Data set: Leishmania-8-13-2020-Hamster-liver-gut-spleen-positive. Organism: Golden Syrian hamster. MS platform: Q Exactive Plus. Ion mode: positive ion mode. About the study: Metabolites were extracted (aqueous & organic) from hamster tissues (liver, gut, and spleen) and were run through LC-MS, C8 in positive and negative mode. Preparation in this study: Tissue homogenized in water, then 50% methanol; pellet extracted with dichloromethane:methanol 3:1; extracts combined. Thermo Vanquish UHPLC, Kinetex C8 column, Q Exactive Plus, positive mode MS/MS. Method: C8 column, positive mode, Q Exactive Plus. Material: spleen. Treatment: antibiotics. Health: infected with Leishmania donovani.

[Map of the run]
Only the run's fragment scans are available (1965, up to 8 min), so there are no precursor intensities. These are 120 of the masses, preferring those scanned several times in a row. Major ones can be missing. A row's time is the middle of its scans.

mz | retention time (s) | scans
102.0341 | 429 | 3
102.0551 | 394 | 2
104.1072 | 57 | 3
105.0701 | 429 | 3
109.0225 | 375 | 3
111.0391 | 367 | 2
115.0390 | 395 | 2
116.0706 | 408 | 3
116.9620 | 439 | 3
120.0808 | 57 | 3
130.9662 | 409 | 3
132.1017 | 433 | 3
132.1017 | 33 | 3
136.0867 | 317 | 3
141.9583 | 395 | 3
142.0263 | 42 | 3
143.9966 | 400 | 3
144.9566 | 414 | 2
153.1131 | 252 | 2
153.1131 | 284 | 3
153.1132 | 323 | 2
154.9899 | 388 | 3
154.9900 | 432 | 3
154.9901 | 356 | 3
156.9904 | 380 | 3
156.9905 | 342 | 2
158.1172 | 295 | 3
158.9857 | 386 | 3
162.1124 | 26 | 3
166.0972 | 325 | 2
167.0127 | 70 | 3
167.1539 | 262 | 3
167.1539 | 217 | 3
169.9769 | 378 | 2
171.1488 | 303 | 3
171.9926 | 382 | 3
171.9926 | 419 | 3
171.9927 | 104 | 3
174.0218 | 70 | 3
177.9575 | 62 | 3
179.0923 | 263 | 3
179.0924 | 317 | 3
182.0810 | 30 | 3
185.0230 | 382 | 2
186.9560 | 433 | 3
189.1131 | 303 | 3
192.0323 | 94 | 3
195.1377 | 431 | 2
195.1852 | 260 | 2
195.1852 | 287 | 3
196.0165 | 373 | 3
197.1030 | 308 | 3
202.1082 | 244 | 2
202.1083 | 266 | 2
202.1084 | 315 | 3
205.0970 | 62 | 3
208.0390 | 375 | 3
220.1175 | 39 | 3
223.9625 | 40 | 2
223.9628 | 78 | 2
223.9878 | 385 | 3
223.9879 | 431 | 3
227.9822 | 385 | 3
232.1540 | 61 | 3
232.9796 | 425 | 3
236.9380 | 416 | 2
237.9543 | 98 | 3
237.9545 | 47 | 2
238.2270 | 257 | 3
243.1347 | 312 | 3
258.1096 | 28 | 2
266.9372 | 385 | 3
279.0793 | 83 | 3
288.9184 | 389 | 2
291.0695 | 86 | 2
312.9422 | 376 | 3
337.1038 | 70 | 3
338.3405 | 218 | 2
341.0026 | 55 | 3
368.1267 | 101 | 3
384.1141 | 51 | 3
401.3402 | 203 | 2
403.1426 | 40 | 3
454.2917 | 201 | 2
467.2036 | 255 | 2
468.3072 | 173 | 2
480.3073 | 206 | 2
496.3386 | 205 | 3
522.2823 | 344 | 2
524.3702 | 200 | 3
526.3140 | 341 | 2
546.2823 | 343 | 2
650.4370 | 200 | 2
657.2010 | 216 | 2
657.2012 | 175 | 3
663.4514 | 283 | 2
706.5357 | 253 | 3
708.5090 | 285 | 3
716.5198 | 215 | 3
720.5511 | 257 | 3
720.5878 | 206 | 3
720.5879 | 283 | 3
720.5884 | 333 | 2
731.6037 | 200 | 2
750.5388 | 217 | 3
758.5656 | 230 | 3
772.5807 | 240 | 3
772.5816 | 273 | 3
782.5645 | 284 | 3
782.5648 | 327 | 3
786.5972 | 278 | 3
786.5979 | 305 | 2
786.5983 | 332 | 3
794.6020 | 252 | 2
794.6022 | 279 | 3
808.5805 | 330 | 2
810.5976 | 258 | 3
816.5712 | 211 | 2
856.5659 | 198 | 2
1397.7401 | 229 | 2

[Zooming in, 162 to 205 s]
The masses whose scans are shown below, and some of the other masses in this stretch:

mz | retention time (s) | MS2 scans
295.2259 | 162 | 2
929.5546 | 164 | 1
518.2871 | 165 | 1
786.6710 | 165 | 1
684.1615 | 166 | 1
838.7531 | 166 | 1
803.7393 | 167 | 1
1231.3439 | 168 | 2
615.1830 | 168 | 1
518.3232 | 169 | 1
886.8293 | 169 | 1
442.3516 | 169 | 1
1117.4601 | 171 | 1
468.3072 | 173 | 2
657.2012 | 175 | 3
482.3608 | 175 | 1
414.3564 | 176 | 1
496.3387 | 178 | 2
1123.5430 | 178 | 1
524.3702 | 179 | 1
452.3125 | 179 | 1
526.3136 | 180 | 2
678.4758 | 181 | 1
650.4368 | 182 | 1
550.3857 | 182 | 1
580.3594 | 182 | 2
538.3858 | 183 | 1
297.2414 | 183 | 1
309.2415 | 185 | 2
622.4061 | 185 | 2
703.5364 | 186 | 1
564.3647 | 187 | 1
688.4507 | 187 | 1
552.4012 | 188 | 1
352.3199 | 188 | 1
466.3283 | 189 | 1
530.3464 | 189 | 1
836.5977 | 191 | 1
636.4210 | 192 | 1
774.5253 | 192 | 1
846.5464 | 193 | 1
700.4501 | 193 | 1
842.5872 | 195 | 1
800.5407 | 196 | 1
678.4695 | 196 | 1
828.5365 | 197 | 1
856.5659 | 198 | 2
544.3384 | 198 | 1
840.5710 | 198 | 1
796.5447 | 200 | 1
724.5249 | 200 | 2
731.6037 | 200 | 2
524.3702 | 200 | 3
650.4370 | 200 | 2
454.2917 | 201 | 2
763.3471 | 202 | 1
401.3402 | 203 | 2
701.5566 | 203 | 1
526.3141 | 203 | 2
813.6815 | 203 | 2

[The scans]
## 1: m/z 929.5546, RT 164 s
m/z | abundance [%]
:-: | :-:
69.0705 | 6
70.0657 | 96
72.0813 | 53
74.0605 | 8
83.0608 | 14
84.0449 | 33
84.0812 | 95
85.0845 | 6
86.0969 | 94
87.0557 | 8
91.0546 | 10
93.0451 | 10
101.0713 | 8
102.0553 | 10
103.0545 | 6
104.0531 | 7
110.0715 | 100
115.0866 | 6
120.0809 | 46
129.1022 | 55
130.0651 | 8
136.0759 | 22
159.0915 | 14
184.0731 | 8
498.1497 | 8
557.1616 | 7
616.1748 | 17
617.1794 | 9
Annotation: Likely the lipid LPE 16:0 (C21H44NO7P, [2M+Na]+). Another ion of the same compound would help confirm this. Confidence 0.74.
Peak formulas, by exact mass:
  m/z 69.0705 C5H9+
  m/z 70.0657 C4H8N+
  m/z 72.0813 C4H10N+
  m/z 74.0605 C3H8NO+
  m/z 83.0608 C4H7N2+
  m/z 84.0449 C4H6NO+
  m/z 84.0812 C5H10N+
  m/z 86.0969 C5H12N+
  m/z 87.0557 C3H7N2O+
  m/z 91.0546 C7H7+
  m/z 93.0451 C5H5N2+
  m/z 101.0713 C4H9N2O+
  m/z 102.0553 C4H8NO2+
  m/z 103.0545 C8H7+
  m/z 115.0866 C5H11N2O+
  m/z 120.0809 C8H10N+
  m/z 129.1022 C6H13N2O+
  m/z 130.0651 C9H8N+
  m/z 136.0759 C8H10NO+

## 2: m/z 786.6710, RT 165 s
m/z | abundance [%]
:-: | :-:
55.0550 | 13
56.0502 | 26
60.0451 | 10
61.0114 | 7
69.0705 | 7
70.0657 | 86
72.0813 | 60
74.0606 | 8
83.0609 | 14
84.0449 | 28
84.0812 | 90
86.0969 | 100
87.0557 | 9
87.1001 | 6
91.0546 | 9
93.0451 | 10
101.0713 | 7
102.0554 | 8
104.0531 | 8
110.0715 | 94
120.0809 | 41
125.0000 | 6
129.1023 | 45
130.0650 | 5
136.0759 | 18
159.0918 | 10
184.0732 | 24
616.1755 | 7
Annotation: Low-mass fragments fit 159.0918 C10H11N2+, 130.0650 C9H8N+, 120.0809 C8H10N+, 110.0715 C5H8N3+, 102.0554 C4H8NO2+, 101.0713 C4H9N2O+, 93.0451 C5H5N2+, 91.0546 C7H7+, 87.0557 C3H7N2O+, 86.0969 C5H12N+, 84.0812 C5H10N+, 84.0449 C4H6NO+, 83.0609 C4H7N2+, 74.0606 C3H8NO+, 72.0813 C4H10N+, 70.0657 C4H8N+, 69.0705 C5H9+, 60.0451 C2H6NO+, 56.0502 C3H6N+, 55.0550 C4H7+. Commonly read as 120.0809 (phenylalanine immonium), 110.0715 (histidine immonium), 84.0812 (lysine or pipecolate immonium), though other structures fit. No formula scored well. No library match.

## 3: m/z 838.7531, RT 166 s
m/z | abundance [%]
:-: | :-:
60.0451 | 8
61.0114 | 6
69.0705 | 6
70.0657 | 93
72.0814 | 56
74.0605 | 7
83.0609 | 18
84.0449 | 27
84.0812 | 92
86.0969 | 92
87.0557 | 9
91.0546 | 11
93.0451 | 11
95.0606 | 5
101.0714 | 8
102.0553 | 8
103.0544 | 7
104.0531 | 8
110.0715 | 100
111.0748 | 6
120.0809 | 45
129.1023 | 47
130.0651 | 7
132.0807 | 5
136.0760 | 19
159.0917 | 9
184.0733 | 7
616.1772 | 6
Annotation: Low-mass fragments fit 159.0917 C10H11N2+, 136.0760 C8H10NO+, 130.0651 C9H8N+, 120.0809 C8H10N+, 110.0715 C5H8N3+, 103.0544 C8H7+, 102.0553 C4H8NO2+, 101.0714 C4H9N2O+, 95.0606 C5H7N2+, 93.0451 C5H5N2+, 91.0546 C7H7+, 87.0557 C3H7N2O+, 86.0969 C5H12N+, 84.0812 C5H10N+, 84.0449 C4H6NO+, 83.0609 C4H7N2+, 74.0605 C3H8NO+, 72.0814 C4H10N+, 70.0657 C4H8N+, 69.0705 C5H9+, 60.0451 C2H6NO+. Commonly read as 136.0760 (tyrosine immonium), 120.0809 (phenylalanine immonium), 110.0715 (histidine immonium), though other structures fit. No formula scored well. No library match.

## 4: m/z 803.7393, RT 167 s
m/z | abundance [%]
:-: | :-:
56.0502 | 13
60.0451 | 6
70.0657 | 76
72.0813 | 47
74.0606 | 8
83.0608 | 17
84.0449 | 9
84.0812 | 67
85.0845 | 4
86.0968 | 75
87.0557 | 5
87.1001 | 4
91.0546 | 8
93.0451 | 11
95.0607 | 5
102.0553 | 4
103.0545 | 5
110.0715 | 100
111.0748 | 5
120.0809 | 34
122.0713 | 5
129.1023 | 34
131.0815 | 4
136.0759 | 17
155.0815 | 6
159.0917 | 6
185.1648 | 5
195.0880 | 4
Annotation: Low-mass fragments fit 159.0917 C10H11N2+, 120.0809 C8H10N+, 110.0715 C5H8N3+, 103.0545 C8H7+, 93.0451 C5H5N2+, 91.0546 C7H7+, 86.0968 C5H12N+, 84.0812 C5H10N+, 84.0449 C4H6NO+, 83.0608 C4H7N2+, 74.0606 C3H8NO+, 72.0813 C4H10N+, 70.0657 C4H8N+, 60.0451 C2H6NO+, 56.0502 C3H6N+. Commonly read as 120.0809 (phenylalanine immonium), 110.0715 (histidine immonium), 86.0968 (leucine or isoleucine immonium), though other structures fit. No formula scored well. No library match.

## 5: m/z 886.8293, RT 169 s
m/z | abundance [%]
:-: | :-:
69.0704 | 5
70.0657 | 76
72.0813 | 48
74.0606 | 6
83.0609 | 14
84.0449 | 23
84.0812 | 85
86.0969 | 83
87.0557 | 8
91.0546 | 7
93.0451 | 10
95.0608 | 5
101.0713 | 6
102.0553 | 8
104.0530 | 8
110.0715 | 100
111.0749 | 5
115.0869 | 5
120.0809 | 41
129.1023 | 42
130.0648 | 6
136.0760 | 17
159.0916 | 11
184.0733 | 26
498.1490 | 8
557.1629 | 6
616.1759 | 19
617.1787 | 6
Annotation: Low-mass fragments fit 159.0916 C10H11N2+, 136.0760 C8H10NO+, 130.0648 C9H8N+, 120.0809 C8H10N+, 110.0715 C5H8N3+, 102.0553 C4H8NO2+, 101.0713 C4H9N2O+, 95.0608 C5H7N2+, 93.0451 C5H5N2+, 91.0546 C7H7+, 87.0557 C3H7N2O+, 86.0969 C5H12N+, 84.0812 C5H10N+, 84.0449 C4H6NO+, 83.0609 C4H7N2+, 74.0606 C3H8NO+, 72.0813 C4H10N+, 70.0657 C4H8N+. Commonly read as 136.0760 (tyrosine immonium), 120.0809 (phenylalanine immonium), 110.0715 (histidine immonium), though other structures fit. No formula scored well. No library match.

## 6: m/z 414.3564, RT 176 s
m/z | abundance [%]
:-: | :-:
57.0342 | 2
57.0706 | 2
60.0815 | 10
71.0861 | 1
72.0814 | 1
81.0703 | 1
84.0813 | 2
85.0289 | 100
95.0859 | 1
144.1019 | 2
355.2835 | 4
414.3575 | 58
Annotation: Lipid: CAR 17:0 (C24H47NO4, [M+H]+). Branching and the place of the chain on the backbone are not determined.
Peak formulas, by exact mass:
  m/z 60.0815 C3H10N+
  m/z 85.0289 C4H5O2+
  m/z 414.3575 C24H48NO4+ (precursor)

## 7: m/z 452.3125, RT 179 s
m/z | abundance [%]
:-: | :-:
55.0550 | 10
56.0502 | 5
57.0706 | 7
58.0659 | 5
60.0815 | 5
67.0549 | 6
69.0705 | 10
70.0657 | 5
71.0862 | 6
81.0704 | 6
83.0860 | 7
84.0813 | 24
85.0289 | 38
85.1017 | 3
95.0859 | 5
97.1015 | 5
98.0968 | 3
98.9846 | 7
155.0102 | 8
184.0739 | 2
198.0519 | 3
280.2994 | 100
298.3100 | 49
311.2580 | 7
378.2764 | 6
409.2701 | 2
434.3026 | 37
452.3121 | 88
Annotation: Comes out with scan 6, and together they fit one molecule, C24H47NO4, as [M+H]+ there and [M+K]+ here. Without that clue: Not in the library, but it fragments like LPE O-18:2 offset by -12.0000 = -C. Formula C22H46NO6P, [M+H]+. The formula is firmer than the structure.
Peak formulas, by exact mass:
  m/z 58.0659 C3H8N+
  m/z 67.0549 C5H7+
  m/z 69.0705 C5H9+
  m/z 70.0657 C4H8N+
  m/z 71.0862 C5H11+
  m/z 81.0704 C6H9+
  m/z 83.0860 C6H11+
  m/z 84.0813 C5H10N+
  m/z 85.1017 C6H13+
  m/z 95.0859 C7H11+
  m/z 97.1015 C7H13+
  m/z 98.0968 C6H12N+
  m/z 98.9846 H4O4P+
  m/z 155.0102 C3H8O5P+
  m/z 280.2994 C19H38N+
  m/z 298.3100 C19H40NO+
  m/z 378.2764 C19H41NO4P+ (C3H6O2 lost)
  m/z 452.3121 C22H47NO6P+ (precursor)

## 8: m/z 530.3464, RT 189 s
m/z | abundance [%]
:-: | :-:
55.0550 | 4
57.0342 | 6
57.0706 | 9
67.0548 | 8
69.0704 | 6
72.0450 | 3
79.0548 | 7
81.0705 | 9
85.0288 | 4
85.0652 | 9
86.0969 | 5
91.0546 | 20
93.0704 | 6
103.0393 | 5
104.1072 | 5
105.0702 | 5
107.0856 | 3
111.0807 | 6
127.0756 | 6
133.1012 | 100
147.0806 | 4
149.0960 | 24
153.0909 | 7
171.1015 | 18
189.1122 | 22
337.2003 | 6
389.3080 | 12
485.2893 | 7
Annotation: Ion C31H48NO6+, likely [M+NH4]+ of C31H44O6; structure open. Confidence 0.88. Class: Benzene and substituted derivatives.
Peak formulas, by exact mass:
  m/z 55.0550 C4H7+
  m/z 57.0342 C3H5O+
  m/z 57.0706 C4H9+
  m/z 67.0548 C5H7+
  m/z 69.0704 C5H9+
  m/z 79.0548 C6H7+
  m/z 81.0705 C6H9+
  m/z 85.0288 C4H5O2+
  m/z 85.0652 C5H9O+
  m/z 91.0546 C7H7+
  m/z 93.0704 C7H9+
  m/z 103.0393 C4H7O3+
  m/z 105.0702 C8H9+
  m/z 111.0807 C7H11O+
  m/z 127.0756 C7H11O2+
  m/z 133.1012 C10H13+
  m/z 149.0960 C10H13O+
  m/z 153.0909 C9H13O2+
  m/z 171.1015 C9H15O3+
  m/z 189.1122 C9H17O4+
  m/z 337.2003 C19H29O5+
  m/z 389.3080 C28H39N+•
  m/z 485.2893 C29H41O6+ (C2H7N lost)

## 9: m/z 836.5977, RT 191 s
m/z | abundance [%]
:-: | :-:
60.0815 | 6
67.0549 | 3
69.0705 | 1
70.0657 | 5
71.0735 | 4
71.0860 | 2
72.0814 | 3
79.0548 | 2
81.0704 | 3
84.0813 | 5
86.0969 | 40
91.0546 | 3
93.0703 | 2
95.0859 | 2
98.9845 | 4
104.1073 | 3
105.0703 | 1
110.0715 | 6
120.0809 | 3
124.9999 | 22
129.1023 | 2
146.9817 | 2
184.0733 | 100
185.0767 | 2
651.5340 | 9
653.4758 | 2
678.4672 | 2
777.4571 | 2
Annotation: Low-mass fragments fit 110.0715 C5H8N3+, 86.0969 C5H12N+, 60.0815 C3H10N+. No formula scored well. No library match.

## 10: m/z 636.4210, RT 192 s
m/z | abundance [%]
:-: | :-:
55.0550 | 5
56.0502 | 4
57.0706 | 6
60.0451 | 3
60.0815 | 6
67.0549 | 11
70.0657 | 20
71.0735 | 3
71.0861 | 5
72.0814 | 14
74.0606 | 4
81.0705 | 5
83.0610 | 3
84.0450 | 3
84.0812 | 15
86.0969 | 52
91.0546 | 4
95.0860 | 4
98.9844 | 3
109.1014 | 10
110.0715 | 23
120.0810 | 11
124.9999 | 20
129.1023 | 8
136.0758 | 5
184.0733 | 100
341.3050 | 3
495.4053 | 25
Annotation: Best ion formula, uncertain: C32H63NO9P+. Confidence 0.50.
Peak formulas, by exact mass:
  m/z 55.0550 C4H7+
  m/z 57.0706 C4H9+
  m/z 60.0815 C3H10N+
  m/z 67.0549 C5H7+
  m/z 70.0657 C4H8N+
  m/z 71.0861 C5H11+
  m/z 72.0814 C4H10N+
  m/z 74.0606 C3H8NO+
  m/z 81.0705 C6H9+
  m/z 84.0812 C5H10N+
  m/z 86.0969 C5H12N+
  m/z 91.0546 C7H7+
  m/z 95.0860 C7H11+
  m/z 109.1014 C8H13+
  m/z 120.0810 C8H10N+
  m/z 124.9999 C2H6O4P+
  m/z 136.0758 C8H10NO+
  m/z 184.0733 C5H15NO4P+
  m/z 495.4053 C30H55O5+

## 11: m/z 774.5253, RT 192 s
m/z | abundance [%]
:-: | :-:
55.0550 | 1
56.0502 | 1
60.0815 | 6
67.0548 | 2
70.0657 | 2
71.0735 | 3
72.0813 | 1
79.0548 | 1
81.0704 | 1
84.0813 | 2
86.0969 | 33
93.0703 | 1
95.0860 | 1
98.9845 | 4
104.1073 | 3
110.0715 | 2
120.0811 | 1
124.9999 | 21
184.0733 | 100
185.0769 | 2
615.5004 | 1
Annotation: Low-mass fragments fit 86.0969 C5H12N+, 60.0815 C3H10N+. No formula scored well. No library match.

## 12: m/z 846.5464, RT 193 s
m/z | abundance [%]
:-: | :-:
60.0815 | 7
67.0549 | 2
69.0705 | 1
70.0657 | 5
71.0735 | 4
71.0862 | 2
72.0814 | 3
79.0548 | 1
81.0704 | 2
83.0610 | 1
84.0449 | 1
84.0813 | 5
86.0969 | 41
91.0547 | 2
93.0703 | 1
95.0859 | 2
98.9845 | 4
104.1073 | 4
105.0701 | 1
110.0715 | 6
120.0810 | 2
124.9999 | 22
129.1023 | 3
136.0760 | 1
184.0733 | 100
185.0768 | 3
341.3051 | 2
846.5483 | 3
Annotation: Tentatively the lipid PC 36:4;O4 (C44H80NO12P, [M+H]+). Confidence 0.50.
Peak formulas, by exact mass:
  m/z 60.0815 C3H10N+
  m/z 70.0657 C4H8N+
  m/z 84.0813 C5H10N+
  m/z 86.0969 C5H12N+
  m/z 98.9845 H4O4P+
  m/z 124.9999 C2H6O4P+
  m/z 184.0733 C5H15NO4P+
  m/z 846.5483 C44H81NO12P+ (precursor)

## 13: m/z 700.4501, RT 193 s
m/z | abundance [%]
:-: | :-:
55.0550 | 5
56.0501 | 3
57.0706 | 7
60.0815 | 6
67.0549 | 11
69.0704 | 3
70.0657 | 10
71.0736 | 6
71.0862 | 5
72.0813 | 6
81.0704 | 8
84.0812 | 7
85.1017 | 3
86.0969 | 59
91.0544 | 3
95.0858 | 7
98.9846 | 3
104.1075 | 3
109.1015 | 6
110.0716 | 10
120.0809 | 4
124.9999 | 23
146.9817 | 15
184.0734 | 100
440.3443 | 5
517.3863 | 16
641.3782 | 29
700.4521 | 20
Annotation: Composition C35H68NNaO9P+; not identified further. This scan alone may not settle the call. Confidence 0.92.
Peak formulas, by exact mass:
  m/z 55.0550 C4H7+
  m/z 57.0706 C4H9+
  m/z 60.0815 C3H10N+
  m/z 67.0549 C5H7+
  m/z 70.0657 C4H8N+
  m/z 71.0862 C5H11+
  m/z 72.0813 C4H10N+
  m/z 81.0704 C6H9+
  m/z 84.0812 C5H10N+
  m/z 86.0969 C5H12N+
  m/z 95.0858 C7H11+
  m/z 109.1015 C8H13+
  m/z 120.0809 C8H10N+
  m/z 146.9817 C2H5NaO4P+
  m/z 517.3863 C30H54NaO5+
  m/z 641.3782 C32H59NaO9P+ (C3H9N lost)
  m/z 700.4521 C35H68NNaO9P+ (precursor)

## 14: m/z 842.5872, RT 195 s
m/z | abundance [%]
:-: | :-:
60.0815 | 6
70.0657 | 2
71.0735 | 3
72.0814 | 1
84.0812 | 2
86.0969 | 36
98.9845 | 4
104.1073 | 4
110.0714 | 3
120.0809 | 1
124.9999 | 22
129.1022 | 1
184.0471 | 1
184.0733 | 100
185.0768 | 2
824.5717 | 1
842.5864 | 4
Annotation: Tentatively the lipid PC 38:4;O2 (C46H84NO10P, [M+H]+). Confidence 0.68.
Peak formulas, by exact mass:
  m/z 60.0815 C3H10N+
  m/z 86.0969 C5H12N+
  m/z 124.9999 C2H6O4P+
  m/z 184.0733 C5H15NO4P+
  m/z 842.5864 C46H85NO10P+ (precursor)

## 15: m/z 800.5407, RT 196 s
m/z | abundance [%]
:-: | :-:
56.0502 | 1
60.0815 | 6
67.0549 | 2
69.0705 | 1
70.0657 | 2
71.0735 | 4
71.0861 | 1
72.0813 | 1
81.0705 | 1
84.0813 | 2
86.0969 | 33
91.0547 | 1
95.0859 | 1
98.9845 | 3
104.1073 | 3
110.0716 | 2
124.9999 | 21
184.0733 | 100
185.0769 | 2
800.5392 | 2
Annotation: Ion C43H79NO10P+, likely [M+H]+ of C43H78NO10P; structure open. Confidence 0.75.
Peak formulas, by exact mass:
  m/z 60.0815 C3H10N+
  m/z 86.0969 C5H12N+
  m/z 124.9999 C2H6O4P+
  m/z 184.0733 C5H15NO4P+
  m/z 800.5392 C43H79NO10P+ (precursor)

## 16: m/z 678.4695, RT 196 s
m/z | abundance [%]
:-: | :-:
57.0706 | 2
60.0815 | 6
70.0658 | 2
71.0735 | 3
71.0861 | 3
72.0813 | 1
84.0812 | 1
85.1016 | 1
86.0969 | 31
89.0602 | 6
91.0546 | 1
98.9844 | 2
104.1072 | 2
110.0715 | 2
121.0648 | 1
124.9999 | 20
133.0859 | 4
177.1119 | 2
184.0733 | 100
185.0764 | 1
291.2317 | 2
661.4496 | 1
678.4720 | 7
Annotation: Composition C35H69NO9P+; not identified further. Confidence 0.98. Class: Glycerophospholipids.
Peak formulas, by exact mass:
  m/z 60.0815 C3H10N+
  m/z 86.0969 C5H12N+
  m/z 124.9999 C2H6O4P+
  m/z 184.0733 C5H15NO4P+
  m/z 678.4720 C35H69NO9P+ (precursor)

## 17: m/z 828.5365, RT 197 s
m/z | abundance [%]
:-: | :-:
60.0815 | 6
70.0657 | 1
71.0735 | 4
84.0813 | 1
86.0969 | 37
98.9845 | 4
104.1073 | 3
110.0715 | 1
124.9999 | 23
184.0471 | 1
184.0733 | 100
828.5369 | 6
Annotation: Comes out with scan 12, and the two masses fit one molecule, C44H80NO12P, as [M+H]+ there and [M+H-H2O]+ here. So this ion is probably C44H79NO11P+.
Peak formulas, by exact mass:
  m/z 60.0815 C3H10N+
  m/z 86.0969 C5H12N+
  m/z 124.9999 C2H6O4P+
  m/z 184.0733 C5H15NO4P+
  m/z 828.5369 C44H79NO11P+ (precursor)

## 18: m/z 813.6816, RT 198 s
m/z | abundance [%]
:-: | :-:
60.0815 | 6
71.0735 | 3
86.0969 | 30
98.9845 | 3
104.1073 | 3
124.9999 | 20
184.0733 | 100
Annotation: [M+H]+ of SM 42:2;O2, C47H93N2O6P (rule-based lipid annotation).
Peak formulas, by exact mass:
  m/z 60.0815 C3H10N+
  m/z 86.0969 C5H12N+
  m/z 124.9999 C2H6O4P+
  m/z 184.0733 C5H15NO4P+

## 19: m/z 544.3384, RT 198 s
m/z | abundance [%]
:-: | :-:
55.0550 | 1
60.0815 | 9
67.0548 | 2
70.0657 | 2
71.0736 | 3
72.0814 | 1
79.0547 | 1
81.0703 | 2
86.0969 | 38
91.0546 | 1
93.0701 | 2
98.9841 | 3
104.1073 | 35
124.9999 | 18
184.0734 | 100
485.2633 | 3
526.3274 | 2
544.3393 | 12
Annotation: Level 3: LPC 20:4 | C28H50NO7P | [M+H]+.
Peak formulas, by exact mass:
  m/z 60.0815 C3H10N+
  m/z 86.0969 C5H12N+
  m/z 104.1073 C5H14NO+
  m/z 124.9999 C2H6O4P+
  m/z 184.0734 C5H15NO4P+
  m/z 544.3393 C28H51NO7P+ (precursor)

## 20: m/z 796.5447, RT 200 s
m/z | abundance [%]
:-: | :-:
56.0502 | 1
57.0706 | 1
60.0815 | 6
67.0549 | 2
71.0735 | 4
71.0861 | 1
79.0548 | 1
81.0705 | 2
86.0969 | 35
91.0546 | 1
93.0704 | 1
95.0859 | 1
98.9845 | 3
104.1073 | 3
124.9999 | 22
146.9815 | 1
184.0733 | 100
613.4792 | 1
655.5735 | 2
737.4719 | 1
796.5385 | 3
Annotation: Composition C42H80NNaO9P+; not identified further. Confidence 0.93. Class: Glycerophospholipids. Another ion of the same compound would help confirm this.
Peak formulas, by exact mass:
  m/z 60.0815 C3H10N+
  m/z 86.0969 C5H12N+

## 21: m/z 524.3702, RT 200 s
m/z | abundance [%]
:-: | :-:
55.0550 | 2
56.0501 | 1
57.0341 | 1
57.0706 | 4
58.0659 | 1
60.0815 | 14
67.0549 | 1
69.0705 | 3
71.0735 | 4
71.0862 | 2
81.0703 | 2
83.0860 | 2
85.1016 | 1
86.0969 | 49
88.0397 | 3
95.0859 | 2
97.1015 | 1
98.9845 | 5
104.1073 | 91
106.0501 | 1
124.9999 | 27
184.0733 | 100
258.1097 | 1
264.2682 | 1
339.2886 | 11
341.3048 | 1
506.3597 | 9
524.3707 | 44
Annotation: lysophosphatidylcholine; LPC 18:0; C26H54NO7P; [M+H]+.
Peak formulas, by exact mass:
  m/z 60.0815 C3H10N+
  m/z 86.0969 C5H12N+
  m/z 98.9845 H4O4P+
  m/z 104.1073 C5H14NO+
  m/z 124.9999 C2H6O4P+
  m/z 184.0733 C5H15NO4P+
  m/z 339.2886 C21H39O3+
  m/z 506.3597 C26H53NO6P+ (H2O lost)
  m/z 524.3707 C26H55NO7P+ (precursor)

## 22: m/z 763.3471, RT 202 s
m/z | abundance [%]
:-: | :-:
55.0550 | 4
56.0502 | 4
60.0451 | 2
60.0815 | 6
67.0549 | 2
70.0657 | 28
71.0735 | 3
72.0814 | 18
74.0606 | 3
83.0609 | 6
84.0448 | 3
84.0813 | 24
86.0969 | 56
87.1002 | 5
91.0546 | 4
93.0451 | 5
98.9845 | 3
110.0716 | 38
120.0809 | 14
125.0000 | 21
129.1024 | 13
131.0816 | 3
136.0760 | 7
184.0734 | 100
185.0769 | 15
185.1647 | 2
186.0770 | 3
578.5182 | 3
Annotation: Low-mass fragments fit 136.0760 C8H10NO+, 120.0809 C8H10N+, 110.0716 C5H8N3+, 86.0969 C5H12N+, 84.0813 C5H10N+, 83.0609 C4H7N2+, 72.0814 C4H10N+, 70.0657 C4H8N+, 60.0815 C3H10N+. Commonly read as 110.0716 (histidine immonium), 84.0813 (lysine or pipecolate immonium), 70.0657 (proline immonium), though other structures fit. No formula scored well. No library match.

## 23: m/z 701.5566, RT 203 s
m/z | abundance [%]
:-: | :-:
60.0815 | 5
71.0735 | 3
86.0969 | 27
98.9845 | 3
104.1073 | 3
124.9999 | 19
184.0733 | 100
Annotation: Level 3: SM 34:2;O2 | C39H77N2O6P | [M+H]+.
Peak formulas, by exact mass:
  m/z 60.0815 C3H10N+
  m/z 86.0969 C5H12N+
  m/z 124.9999 C2H6O4P+
  m/z 184.0733 C5H15NO4P+

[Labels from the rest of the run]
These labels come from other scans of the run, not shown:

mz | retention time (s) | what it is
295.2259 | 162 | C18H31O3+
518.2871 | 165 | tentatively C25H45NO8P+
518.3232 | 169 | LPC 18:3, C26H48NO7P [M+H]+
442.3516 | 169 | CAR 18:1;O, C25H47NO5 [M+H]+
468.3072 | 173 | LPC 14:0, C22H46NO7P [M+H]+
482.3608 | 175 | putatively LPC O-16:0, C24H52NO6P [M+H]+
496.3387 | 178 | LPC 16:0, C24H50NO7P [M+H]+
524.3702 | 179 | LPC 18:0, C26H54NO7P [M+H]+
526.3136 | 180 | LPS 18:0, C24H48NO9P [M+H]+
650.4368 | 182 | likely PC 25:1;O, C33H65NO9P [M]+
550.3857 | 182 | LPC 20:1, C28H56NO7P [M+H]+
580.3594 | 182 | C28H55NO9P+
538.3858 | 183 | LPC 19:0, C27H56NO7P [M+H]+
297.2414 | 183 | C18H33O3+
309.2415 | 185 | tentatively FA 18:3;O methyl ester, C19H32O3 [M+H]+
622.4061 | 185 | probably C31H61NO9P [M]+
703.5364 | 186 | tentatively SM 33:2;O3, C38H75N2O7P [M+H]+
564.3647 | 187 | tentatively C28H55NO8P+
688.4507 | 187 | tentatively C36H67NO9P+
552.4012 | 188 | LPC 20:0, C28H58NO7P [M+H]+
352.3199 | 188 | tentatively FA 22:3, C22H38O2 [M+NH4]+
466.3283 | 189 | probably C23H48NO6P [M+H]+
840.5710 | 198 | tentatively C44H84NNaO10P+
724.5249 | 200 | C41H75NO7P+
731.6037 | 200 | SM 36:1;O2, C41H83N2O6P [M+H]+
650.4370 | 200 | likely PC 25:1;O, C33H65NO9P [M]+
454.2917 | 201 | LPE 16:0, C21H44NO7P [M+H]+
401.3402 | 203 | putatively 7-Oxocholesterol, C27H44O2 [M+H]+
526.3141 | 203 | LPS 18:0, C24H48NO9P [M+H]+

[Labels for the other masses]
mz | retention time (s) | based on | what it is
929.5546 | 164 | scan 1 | likely LPE 16:0, C21H44NO7P [2M+Na]+
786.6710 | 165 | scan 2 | no label
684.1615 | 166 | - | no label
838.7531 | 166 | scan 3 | no label
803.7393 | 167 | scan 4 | no label
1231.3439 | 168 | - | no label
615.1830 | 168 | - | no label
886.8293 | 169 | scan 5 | no label
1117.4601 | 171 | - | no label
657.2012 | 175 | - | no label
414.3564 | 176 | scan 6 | CAR 17:0, C24H47NO4 [M+H]+
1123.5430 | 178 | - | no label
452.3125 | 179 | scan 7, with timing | probably C22H46NO6P [M+H]+, though it may just be [M+K]+ of the molecule that gives 414.3564 (CAR 17:0)
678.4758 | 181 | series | probably an ethoxylated polymer, in a series 44.026 Da apart in neutral mass
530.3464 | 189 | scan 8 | probably C31H44O6 [M+NH4]+
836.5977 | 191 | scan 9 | no label
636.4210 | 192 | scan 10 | tentatively C32H63NO9P+
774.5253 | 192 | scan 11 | no label
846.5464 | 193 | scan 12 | tentatively PC 36:4;O4, C44H80NO12P [M+H]+
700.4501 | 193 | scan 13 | probably C35H68NNaO9P+
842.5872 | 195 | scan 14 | tentatively PC 38:4;O2, C46H84NO10P [M+H]+
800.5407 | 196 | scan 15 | probably C43H78NO10P [M+H]+
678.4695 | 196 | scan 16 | C35H69NO9P+
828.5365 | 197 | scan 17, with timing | probably [M+H-H2O]+ of the molecule that gives 846.5464 (tentatively PC 36:4;O4)
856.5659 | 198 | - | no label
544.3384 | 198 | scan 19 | LPC 20:4, C28H50NO7P [M+H]+
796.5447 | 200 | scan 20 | probably C42H80NNaO9P+
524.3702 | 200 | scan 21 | LPC 18:0, C26H54NO7P [M+H]+
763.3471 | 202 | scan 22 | no label
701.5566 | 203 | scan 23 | SM 34:2;O2, C39H77N2O6P [M+H]+
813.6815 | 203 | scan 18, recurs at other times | SM 42:2;O2, C47H93N2O6P [M+H]+ (perhaps background, or a peak's tail)

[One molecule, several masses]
- At 193 s, 2 masses probably come from one molecule, tentatively PC 36:4;O4 (C44H80NO12P): 846.5464 [M+H]+ and 828.5365 [M+H-H2O]+.